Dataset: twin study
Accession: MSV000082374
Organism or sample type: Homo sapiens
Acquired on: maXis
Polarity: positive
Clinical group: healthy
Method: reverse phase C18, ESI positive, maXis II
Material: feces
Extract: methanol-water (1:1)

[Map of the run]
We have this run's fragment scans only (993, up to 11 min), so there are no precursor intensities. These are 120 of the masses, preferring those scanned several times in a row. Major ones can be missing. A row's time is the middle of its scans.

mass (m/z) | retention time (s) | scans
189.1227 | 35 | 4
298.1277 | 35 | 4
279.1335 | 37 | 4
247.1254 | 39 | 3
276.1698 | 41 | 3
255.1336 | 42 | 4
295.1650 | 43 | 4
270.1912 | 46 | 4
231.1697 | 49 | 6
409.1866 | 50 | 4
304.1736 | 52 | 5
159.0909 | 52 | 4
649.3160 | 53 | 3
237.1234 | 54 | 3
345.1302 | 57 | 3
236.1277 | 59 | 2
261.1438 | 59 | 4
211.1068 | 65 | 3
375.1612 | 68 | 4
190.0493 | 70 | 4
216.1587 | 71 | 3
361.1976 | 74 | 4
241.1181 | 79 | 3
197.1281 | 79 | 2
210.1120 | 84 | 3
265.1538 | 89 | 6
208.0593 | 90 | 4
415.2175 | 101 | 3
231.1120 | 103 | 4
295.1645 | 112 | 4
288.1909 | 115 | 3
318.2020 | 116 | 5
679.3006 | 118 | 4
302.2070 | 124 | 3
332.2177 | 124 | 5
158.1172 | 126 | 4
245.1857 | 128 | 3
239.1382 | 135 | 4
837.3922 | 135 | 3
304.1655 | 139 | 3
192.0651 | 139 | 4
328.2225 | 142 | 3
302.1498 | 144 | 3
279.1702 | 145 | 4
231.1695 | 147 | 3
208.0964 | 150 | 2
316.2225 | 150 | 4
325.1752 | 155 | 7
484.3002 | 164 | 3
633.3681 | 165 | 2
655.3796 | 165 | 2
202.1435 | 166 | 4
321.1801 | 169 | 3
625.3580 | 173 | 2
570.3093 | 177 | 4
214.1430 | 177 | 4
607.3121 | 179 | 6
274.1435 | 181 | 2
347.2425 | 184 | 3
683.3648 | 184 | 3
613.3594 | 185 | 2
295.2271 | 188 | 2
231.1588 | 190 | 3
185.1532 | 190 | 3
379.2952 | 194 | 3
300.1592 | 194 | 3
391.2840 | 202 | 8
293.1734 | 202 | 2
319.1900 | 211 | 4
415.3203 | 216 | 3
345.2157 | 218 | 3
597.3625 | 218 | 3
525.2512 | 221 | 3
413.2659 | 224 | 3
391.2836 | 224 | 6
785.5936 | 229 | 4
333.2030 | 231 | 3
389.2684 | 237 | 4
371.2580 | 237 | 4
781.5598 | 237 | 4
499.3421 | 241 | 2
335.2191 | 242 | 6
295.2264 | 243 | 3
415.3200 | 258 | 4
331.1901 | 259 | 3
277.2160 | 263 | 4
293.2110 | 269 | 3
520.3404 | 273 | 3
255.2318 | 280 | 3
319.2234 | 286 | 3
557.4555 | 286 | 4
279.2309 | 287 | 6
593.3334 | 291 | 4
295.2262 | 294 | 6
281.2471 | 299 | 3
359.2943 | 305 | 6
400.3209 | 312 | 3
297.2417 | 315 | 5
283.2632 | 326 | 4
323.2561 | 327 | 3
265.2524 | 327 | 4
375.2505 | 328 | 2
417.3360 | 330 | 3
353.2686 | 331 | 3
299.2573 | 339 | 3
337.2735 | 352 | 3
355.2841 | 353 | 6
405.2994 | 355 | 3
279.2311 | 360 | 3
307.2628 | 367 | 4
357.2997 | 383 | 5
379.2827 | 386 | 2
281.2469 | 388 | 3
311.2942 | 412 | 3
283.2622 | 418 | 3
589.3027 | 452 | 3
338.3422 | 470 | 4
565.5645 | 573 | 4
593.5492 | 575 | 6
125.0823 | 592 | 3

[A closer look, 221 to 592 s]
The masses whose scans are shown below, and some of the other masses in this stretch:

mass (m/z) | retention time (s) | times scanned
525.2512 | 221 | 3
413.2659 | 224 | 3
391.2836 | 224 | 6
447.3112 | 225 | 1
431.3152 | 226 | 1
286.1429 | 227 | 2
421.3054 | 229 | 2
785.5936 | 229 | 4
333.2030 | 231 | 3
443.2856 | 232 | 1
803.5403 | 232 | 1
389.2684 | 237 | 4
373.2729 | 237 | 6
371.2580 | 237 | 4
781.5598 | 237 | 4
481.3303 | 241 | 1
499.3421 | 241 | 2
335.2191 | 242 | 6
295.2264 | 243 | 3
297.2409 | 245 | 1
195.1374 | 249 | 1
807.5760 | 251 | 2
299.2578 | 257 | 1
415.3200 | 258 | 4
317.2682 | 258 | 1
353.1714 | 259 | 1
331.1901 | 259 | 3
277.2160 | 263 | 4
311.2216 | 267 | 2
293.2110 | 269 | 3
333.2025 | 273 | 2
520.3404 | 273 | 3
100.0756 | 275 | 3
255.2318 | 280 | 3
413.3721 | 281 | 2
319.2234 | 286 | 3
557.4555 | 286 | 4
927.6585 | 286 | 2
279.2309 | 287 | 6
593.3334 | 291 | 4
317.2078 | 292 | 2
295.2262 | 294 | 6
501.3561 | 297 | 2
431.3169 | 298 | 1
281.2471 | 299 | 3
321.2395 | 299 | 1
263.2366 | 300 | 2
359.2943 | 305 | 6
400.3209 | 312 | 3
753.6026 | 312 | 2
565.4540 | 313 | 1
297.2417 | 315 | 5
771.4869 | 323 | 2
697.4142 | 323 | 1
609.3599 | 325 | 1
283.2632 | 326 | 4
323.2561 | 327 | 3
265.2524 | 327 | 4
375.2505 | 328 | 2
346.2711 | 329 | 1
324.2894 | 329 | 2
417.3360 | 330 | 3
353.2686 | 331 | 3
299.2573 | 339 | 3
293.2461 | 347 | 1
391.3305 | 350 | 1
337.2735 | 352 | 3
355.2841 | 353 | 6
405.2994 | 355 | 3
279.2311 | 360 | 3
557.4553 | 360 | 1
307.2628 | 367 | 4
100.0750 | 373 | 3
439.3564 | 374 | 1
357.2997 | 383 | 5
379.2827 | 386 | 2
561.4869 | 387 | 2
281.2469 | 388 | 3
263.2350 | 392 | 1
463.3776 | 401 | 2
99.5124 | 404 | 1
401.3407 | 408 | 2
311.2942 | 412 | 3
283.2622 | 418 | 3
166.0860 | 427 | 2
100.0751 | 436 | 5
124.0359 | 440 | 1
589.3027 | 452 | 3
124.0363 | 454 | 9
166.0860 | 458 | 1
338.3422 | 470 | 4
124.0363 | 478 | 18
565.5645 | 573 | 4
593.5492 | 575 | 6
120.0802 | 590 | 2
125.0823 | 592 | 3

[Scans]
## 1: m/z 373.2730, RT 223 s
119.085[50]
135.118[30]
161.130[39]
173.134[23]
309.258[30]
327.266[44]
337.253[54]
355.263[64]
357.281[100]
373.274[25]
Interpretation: Ion formula C24H37O3+; adduct and structure open. This scan alone may not settle the call.

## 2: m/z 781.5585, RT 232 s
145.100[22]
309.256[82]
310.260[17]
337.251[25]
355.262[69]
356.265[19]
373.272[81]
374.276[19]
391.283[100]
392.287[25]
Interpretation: Ion formula C48H77O8+; adduct and structure open.
Annotated peaks: 145.100: C11H13+; 309.256: C23H33+; 337.251: C24H33O+; 355.262: C24H35O2+; 373.272: C24H37O3+; 391.283: C24H39O4+

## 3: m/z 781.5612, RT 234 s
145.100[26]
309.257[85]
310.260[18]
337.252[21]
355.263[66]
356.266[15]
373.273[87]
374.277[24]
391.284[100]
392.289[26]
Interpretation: Ion formula C48H77O8+; adduct and structure open.
Annotated peaks: 145.100: C11H13+; 309.257: C23H33+; 337.252: C24H33O+; 355.263: C24H35O2+; 373.273: C24H37O3+; 391.284: C24H39O4+

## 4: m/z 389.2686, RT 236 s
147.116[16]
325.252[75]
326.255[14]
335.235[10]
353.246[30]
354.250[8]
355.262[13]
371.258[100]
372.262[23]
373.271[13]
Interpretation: Ion formula C24H37O4+; adduct and structure open.
Annotated peaks: 147.116: C11H15+; 325.252: C23H33O+; 335.235: C24H31O+; 353.246: C24H33O2+; 371.258: C24H35O3+

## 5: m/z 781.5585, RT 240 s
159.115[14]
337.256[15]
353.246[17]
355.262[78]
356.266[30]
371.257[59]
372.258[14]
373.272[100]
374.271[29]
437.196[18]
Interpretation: Ion formula C48H77O8+; adduct and structure open. Class: Steroids and steroid derivatives.
Annotated peaks: 337.256: C17H37O6+; 353.246: C24H33O2+; 355.262: C24H35O2+; 371.257: C24H35O3+; 373.272: C24H37O3+

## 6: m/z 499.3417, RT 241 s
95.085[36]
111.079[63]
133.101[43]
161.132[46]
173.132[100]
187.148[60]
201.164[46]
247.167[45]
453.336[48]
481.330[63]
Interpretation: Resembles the [M+H-H2O]+ spectrum of Asiatic Acid (CC1CCC2(C(=O)O)CCC3(C)C(=CCC4C5(C)CC(O)C(O)C(C)(CO)C5CCC43C)C2C1C, m/z 471.3469); the precursor differs by +CO. That gives C31H47O5+. Treat the relationship as a lead only.
Annotated peaks: 95.085: C7H11+; 133.101: C10H13+; 161.132: C12H17+; 173.132: C13H17+; 187.148: C14H19+; 201.164: C15H21+; 247.167: C16H23O2+; 453.336: C30H45O3+; 481.330: C31H45O4+

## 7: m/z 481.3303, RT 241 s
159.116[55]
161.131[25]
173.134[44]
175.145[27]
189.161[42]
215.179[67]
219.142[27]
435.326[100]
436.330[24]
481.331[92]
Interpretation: Ion formula C31H45O4+; adduct and structure open.
Annotated peaks: 159.116: C12H15+; 161.131: C12H17+; 215.179: C16H23+; 435.326: C30H43O2+; 481.331: C31H45O4+ (precursor)

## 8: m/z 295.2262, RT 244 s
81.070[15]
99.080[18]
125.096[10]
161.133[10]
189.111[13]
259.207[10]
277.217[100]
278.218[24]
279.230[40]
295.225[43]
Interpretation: Ion formula C18H31O3+; adduct and structure open.
Annotated peaks: 81.070: C6H9+; 99.080: C6H11O+; 125.096: C8H13O+; 161.133: C12H17+; 277.217: C18H29O2+; 295.225: C18H31O3+ (precursor)

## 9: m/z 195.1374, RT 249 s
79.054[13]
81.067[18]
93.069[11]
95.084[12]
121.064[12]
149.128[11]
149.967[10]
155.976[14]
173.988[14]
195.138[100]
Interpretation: Ion formula C12H19O2+; adduct and structure open.

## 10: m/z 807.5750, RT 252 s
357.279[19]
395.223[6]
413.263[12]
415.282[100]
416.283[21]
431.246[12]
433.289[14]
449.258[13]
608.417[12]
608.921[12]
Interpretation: Ion formula C48H80NaO8+; adduct and structure open. Class: Steroids and steroid derivatives.
Annotated peaks: 357.279: C24H37O2+; 413.263: C24H38NaO4+

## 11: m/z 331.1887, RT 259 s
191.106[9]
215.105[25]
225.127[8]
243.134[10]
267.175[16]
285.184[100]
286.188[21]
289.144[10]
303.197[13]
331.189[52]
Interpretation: carnosol, C20H26O4, [M+H]+, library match (level 2). SMILES CC(C)c1cc2c(c(O)c1O)C13CCCC(C)(C)C1CC2OC3=O.
Annotated peaks: 191.106: C12H15O2+; 215.105: C14H15O2+; 225.127: C16H17O+; 285.184: C19H25O2+; 289.144: C17H21O4+; 331.189: C20H27O4+ (precursor)

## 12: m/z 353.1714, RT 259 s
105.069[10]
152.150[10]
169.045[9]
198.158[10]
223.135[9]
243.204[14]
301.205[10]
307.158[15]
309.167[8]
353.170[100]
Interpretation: Appears at about the same time as scan 11, and together they fit one molecule, C20H26O4, as [M+H]+ there and [M+Na]+ here. The ion is then C20H26NaO4+.

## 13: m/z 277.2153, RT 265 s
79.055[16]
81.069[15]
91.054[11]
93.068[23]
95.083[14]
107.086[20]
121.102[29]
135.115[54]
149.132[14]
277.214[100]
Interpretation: Ion formula C18H29O2+; adduct and structure open.
Annotated peaks: 81.069: C6H9+; 91.054: C7H7+; 107.086: C8H11+; 135.115: C10H15+; 149.132: C11H17+; 277.214: C18H29O2+ (precursor)

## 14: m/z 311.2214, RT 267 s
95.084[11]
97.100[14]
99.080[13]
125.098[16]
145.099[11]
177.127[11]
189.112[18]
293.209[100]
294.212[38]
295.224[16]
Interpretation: C18H31O4+; most likely C18H30O4 as [M+H]+. No structure assigned.
Annotated peaks: 95.084: C7H11+; 97.100: C7H13+; 99.080: C6H11O+; 177.127: C12H17O+; 189.112: C9H17O4+; 293.209: C18H29O3+

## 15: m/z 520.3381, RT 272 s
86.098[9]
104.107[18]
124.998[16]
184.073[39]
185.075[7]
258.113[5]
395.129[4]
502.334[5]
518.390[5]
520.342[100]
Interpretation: Fragments are those of a lysophosphatidylcholine. Mass fits LPC 18:2, C26H50NO7P, as [M+H]+.
Annotated peaks: 104.107: C5H14NO+; 184.073: C5H15NO4P+; 258.113: C15H16NO3+; 520.342: C26H51NO7P+ (precursor)

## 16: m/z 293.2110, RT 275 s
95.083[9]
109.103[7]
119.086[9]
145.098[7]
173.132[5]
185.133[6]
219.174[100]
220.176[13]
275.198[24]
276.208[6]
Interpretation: C18H29O3+; most likely C18H28O3 as [M+H]+. No structure assigned.
Annotated peaks: 173.132: C13H17+; 219.174: C15H23O+; 275.198: C18H27O2+

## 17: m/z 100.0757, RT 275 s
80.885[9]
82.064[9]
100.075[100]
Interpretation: Best ion formula, uncertain: C5H10NO+. May be an in-source fragment.

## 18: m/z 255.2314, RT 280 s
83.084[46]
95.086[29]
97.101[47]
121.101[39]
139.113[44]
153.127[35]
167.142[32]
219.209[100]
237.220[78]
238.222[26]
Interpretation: Ion formula C16H31O2+; adduct and structure open.
Annotated peaks: 95.086: C7H11+; 97.101: C7H13+; 121.101: C9H13+; 153.127: C10H17O+; 167.142: C11H19O+; 219.209: C16H27+; 237.220: C16H29O+

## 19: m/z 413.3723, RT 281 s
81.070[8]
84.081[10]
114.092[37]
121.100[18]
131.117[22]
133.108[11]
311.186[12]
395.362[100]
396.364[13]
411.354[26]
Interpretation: C24H49N2O3+; most likely C24H48N2O3 as [M+H]+. No structure assigned.
Annotated peaks: 81.070: C6H9+; 84.081: C5H10N+; 114.092: C6H12NO+; 121.100: C9H13+; 131.117: C6H15N2O+; 395.362: C24H47N2O2+
Chance of each structure for C24H48N2O3 [M+H]+: CCCCCCCCCCCCCCCC(O)CC(=O)NCCCCNC(C)=O (in silico), p=11%; none of these, p=89%

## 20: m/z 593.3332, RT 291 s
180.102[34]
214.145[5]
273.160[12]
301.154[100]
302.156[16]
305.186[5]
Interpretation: Ion formula C33H45N4O6+; adduct and structure open. Class: Tetrapyrroles and derivatives.
Annotated peaks: 180.102: C10H14NO2+; 273.160: C16H21N2O2+; 301.154: C17H21N2O3+; 305.186: C17H25N2O3+

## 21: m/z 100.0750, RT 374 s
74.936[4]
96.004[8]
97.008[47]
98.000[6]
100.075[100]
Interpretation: Best ion formula, uncertain: C5H10NO+.

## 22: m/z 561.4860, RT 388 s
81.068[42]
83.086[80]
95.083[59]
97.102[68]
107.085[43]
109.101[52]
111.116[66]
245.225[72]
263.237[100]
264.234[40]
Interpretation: Ion formula C36H65O4+; adduct and structure open.
Annotated peaks: 83.086: C6H11+; 97.102: C7H13+; 107.085: C8H11+; 109.101: C8H13+; 111.116: C8H15+; 245.225: C18H29+; 263.237: C18H31O+

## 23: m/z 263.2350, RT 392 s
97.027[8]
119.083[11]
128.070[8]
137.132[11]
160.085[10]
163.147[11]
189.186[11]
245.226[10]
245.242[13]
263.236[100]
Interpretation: Ion formula C18H31O+; adduct and structure open. This scan alone may not settle the call.

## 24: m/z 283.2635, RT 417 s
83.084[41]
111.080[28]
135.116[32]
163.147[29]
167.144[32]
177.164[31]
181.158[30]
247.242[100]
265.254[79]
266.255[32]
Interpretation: Ion formula C18H35O2+; adduct and structure open. This scan alone may not settle the call.

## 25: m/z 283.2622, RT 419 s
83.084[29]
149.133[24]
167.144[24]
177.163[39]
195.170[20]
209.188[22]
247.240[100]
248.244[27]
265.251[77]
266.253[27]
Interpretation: Ion formula C18H35O2+; adduct and structure open.

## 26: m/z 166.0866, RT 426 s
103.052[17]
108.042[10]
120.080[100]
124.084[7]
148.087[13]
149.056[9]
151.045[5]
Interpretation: Likely Phenylalanine, NC(Cc1ccccc1)C(=O)O (C9H11NO2, [M+H]+). Class: Carboxylic acids and derivatives. This scan alone may not settle the call.
Annotated peaks: 120.080: C8H10N+ phenylalanine immonium
Chance of each structure for C9H11NO2 [M+H]+: Phenylalanine, NC(Cc1ccccc1)C(=O)O, p=84%; none of these, p=16%

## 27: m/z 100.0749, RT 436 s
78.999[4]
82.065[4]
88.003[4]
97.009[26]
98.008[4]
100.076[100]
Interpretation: Losses from the precursor: H2O to 82.065. Fragments with one fitting formula: 82.065 C5H8N+.

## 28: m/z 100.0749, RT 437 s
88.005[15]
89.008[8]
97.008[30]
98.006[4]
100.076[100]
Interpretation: Best ion formula, uncertain: C5H10NO+. This ion alone may not settle the call.

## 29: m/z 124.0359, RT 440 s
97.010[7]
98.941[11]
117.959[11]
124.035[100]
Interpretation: Likely inorganic or metal-containing ion. This scan alone may not settle the call.

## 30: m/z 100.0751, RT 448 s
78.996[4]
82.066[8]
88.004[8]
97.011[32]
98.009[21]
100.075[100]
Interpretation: Best ion formula, uncertain: C5H10NO+. This ion alone may not settle the call.

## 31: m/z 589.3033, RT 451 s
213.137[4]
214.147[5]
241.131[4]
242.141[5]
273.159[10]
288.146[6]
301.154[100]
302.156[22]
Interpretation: Best ion formula, uncertain: C33H41N4O6+.
Annotated peaks: 213.137: C14H17N2+; 273.159: C16H21N2O2+; 301.154: C17H21N2O3+

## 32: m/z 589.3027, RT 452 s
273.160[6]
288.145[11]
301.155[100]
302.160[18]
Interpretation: C33H41N4O6+; most likely C33H40N4O6 as [M+H]+. No structure assigned.
Annotated peaks: 273.160: C16H21N2O2+; 288.145: C16H20N2O3+•; 301.155: C17H21N2O3+
Chance of each structure for C33H40N4O6 [M+H]+: CCC1=C(C)C(=Cc2[nH]c(Cc3[nH]c(C=C4NC(=O)C(CC)=C4C)c(C)c3CCC(=O)O)c(CCC(=O)O)c2C)NC1=O, p=25%; CCC1=C(C)C(=Cc2[nH]c(Cc3[nH]c(C=C4NC(=O)C(C)=C4CC)c(C)c3CCC(=O)O)c(CCC(=O)O)c2C)NC1=O, p=20%; CCC1=C(C)C(=O)N=C1Cc1[nH]c(Cc2[nH]c(CC3=NC(=O)C(C)=C3CC)c(C)c2CCC(=O)O)c(CCC(=O)O)c1C, p=6%; CCC1=C(C)C(=O)NC1=Cc1[nH]c(Cc2[nH]c(CC3=NC(=O)C(C)=C3CC)c(CCC(=O)O)c2C)c(C)c1CCC(=O)O, p=4%; none of these, p=45%

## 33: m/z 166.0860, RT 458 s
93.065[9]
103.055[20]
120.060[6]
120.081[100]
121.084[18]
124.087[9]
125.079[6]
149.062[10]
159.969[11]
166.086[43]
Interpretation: C9H12NO2+; most likely C9H11NO2 as [M+H]+. No structure assigned. This scan alone may not settle the call.
Annotated peaks: 120.081: C8H10N+; 166.086: C9H12NO2+ (precursor)
Chance of each structure: Phenylalanine, NC(Cc1ccccc1)C(=O)O as [M+H]+, p=22%; Cinnamic acid, O=C(O)C=Cc1ccccc1 as [M+NH4]+, p=3%; none of these, p=75%

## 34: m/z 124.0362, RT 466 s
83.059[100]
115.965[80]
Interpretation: Best ion formula, uncertain: C4H7NNaO2+. This scan alone may not settle the call.

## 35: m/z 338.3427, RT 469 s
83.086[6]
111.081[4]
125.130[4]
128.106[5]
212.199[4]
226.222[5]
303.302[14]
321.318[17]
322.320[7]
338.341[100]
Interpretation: Ion formula C22H44NO+; adduct and structure open. This scan alone may not settle the call.

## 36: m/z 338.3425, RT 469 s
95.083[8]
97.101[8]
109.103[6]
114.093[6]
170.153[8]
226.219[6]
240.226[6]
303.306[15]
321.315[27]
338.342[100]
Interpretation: A weak lead: FA 22:1 amide, C22H43NO, [M+H]+.

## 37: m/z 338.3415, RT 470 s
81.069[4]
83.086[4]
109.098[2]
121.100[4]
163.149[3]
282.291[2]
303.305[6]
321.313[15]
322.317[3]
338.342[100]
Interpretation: Ion formula C22H44NO+; adduct and structure open.
Annotated peaks: 81.069: C6H9+; 121.100: C9H13+; 303.305: C22H39+; 321.313: C22H41O+; 338.342: C22H44NO+ (precursor)

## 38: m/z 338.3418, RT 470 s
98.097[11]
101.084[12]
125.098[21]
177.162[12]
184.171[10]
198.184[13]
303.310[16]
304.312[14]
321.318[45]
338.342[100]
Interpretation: Best ion formula, uncertain: C22H44NO+.

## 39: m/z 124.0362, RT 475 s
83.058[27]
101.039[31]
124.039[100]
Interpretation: Best ion formula, uncertain: C4H7NNaO2+. This scan alone may not settle the call.

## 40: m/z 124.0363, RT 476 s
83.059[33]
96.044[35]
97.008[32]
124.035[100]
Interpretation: Best ion formula, uncertain: C4H7NNaO2+. This scan alone may not settle the call.

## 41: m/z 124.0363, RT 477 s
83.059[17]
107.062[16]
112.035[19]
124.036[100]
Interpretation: Best ion formula, uncertain: C4H7NNaO2+. This scan alone may not settle the call.

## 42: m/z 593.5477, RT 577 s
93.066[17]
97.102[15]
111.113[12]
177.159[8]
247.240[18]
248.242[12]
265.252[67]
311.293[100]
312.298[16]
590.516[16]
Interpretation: Ion formula C38H73O4+; adduct and structure open.
Annotated peaks: 97.102: C7H13+; 247.240: C18H31+; 265.252: C18H33O+; 311.293: C20H39O2+

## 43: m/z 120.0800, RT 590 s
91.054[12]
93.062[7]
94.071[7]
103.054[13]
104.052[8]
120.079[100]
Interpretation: Ion formula C8H10N+; adduct and structure open.
Annotated peaks: 91.054: C7H7+; 103.054: C8H7+; 120.079: C8H10N+ (precursor)

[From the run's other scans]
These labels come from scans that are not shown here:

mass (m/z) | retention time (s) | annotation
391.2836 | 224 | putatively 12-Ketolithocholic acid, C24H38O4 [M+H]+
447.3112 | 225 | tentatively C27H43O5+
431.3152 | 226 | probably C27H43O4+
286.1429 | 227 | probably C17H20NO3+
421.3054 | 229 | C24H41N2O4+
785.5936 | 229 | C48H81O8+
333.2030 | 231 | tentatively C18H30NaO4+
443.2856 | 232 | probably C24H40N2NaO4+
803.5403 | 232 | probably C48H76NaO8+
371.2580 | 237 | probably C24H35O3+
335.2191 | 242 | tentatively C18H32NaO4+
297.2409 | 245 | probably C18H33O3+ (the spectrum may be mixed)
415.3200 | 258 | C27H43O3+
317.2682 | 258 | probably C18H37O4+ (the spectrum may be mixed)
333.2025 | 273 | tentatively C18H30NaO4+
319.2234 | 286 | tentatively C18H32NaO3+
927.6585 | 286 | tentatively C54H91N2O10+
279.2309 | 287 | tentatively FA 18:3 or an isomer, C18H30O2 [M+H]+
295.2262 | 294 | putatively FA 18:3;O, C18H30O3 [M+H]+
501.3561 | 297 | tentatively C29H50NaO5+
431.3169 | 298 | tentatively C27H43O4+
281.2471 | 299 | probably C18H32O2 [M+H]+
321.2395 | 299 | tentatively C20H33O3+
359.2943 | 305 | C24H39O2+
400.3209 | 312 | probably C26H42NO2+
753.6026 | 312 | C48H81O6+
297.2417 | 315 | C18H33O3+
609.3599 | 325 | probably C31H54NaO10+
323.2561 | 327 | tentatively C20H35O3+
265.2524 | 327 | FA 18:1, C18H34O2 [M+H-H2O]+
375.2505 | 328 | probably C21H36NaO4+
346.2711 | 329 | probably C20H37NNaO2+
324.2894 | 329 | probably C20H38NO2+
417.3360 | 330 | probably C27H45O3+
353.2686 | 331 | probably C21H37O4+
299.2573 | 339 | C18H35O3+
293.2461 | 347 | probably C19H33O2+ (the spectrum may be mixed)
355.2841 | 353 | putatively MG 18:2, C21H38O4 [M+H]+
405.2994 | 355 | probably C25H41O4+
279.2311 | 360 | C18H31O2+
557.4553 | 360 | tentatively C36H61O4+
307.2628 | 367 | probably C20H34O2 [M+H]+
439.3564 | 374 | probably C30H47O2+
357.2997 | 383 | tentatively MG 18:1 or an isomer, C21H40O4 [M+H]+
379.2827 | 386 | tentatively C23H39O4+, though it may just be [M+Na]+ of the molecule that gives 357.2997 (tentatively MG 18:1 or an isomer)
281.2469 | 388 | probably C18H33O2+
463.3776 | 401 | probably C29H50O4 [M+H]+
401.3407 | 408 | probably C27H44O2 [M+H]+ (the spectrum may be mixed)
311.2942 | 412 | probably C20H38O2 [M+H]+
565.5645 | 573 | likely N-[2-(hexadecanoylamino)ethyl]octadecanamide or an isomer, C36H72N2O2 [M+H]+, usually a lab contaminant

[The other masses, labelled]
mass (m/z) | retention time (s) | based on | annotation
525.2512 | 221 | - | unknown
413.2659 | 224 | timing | probably [M+Na]+ of the molecule that gives 391.2836 (putatively 12-Ketolithocholic acid)
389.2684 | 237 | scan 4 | C24H37O4+
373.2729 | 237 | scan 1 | probably C24H37O3+
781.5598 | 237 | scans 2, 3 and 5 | C48H77O8+
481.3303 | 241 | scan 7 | C31H45O4+
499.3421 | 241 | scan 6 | C31H47O5+
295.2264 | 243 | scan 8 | C18H31O3+
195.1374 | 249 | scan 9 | probably C12H19O2+
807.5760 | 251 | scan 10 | C48H80NaO8+
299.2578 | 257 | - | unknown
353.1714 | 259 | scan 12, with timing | probably [M+Na]+ of the molecule that gives 331.1901 (putatively carnosol)
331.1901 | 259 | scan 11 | putatively carnosol, C20H26O4 [M+H]+
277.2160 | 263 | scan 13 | C18H29O2+
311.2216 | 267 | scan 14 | probably C18H30O4 [M+H]+
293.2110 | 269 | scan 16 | probably C18H28O3 [M+H]+
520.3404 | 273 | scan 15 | LPC 18:2, C26H50NO7P [M+H]+
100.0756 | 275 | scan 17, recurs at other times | tentatively C5H10NO+ (perhaps background, or a peak's tail)
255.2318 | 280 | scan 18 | C16H31O2+
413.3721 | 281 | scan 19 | probably C24H48N2O3 [M+H]+
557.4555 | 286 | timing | probably [2M+H]+ of the molecule that gives 279.2309 (tentatively FA 18:3 or an isomer)
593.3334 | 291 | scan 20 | C33H45N4O6+
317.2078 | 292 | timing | probably [M+Na]+ of the molecule that gives 295.2262 (putatively FA 18:3;O)
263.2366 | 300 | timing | probably [M+H-H2O]+ of the molecule that gives 281.2471 (C18H32O2)
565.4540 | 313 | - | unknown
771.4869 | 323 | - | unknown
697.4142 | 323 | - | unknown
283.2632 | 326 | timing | probably [M+H]+ of the molecule that gives 265.2524 (FA 18:1)
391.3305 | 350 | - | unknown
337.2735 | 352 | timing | probably [M+H-H2O]+ of the molecule that gives 355.2841 (putatively MG 18:2)
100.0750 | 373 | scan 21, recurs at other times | tentatively C5H10NO+ (perhaps background, or a peak's tail)
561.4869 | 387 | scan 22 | C36H65O4+
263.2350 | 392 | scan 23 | probably C18H31O+
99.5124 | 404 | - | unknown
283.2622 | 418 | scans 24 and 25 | probably C18H35O2+
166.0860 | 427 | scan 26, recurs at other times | likely Phenylalanine, C9H11NO2 [M+H]+ (perhaps background, or a peak's tail)
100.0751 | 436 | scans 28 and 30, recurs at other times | tentatively C5H10NO+ (perhaps background, or a peak's tail)
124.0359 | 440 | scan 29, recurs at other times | probably an inorganic or metal-containing ion (perhaps background, or a peak's tail)
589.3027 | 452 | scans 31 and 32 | probably C33H40N4O6 [M+H]+
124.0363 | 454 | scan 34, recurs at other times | tentatively C4H7NNaO2+ (perhaps background, or a peak's tail)
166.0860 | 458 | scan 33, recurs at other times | probably C9H11NO2 [M+H]+ (perhaps background, or a peak's tail)
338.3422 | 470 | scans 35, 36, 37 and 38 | tentatively FA 22:1 amide, C22H43NO [M+H]+, usually a lab contaminant
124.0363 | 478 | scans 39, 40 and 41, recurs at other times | tentatively C4H7NNaO2+ (perhaps background, or a peak's tail)
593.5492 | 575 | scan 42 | C38H73O4+
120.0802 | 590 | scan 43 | C8H10N+
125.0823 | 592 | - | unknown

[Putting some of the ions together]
- At 224 s, 2 masses probably come from one molecule, putatively 12-Ketolithocholic acid (C24H38O4): 391.2836 [M+H]+ and 413.2659 [M+Na]+.
- At 259 s, 2 masses probably come from one molecule, putatively carnosol (C20H26O4): 331.1901 [M+H]+ and 353.1714 [M+Na]+.
- At 287 s, 2 masses probably come from one molecule, tentatively FA 18:3 or an isomer (C18H30O2): 279.2309 [M+H]+ and 557.4555 [2M+H]+.
- At 294 s, 2 masses probably come from one molecule, putatively FA 18:3;O (C18H30O3): 295.2262 [M+H]+ and 317.2078 [M+Na]+.
- At 299 s, 2 masses probably come from one molecule, C18H32O2: 281.2471 [M+H]+ and 263.2366 [M+H-H2O]+.
- At 327 s, 2 masses probably come from one molecule, FA 18:1 (C18H34O2): 265.2524 [M+H-H2O]+ and 283.2632 [M+H]+.
- At 353 s, 2 masses probably come from one molecule, putatively MG 18:2 (C21H38O4): 355.2841 [M+H]+ and 337.2735 [M+H-H2O]+.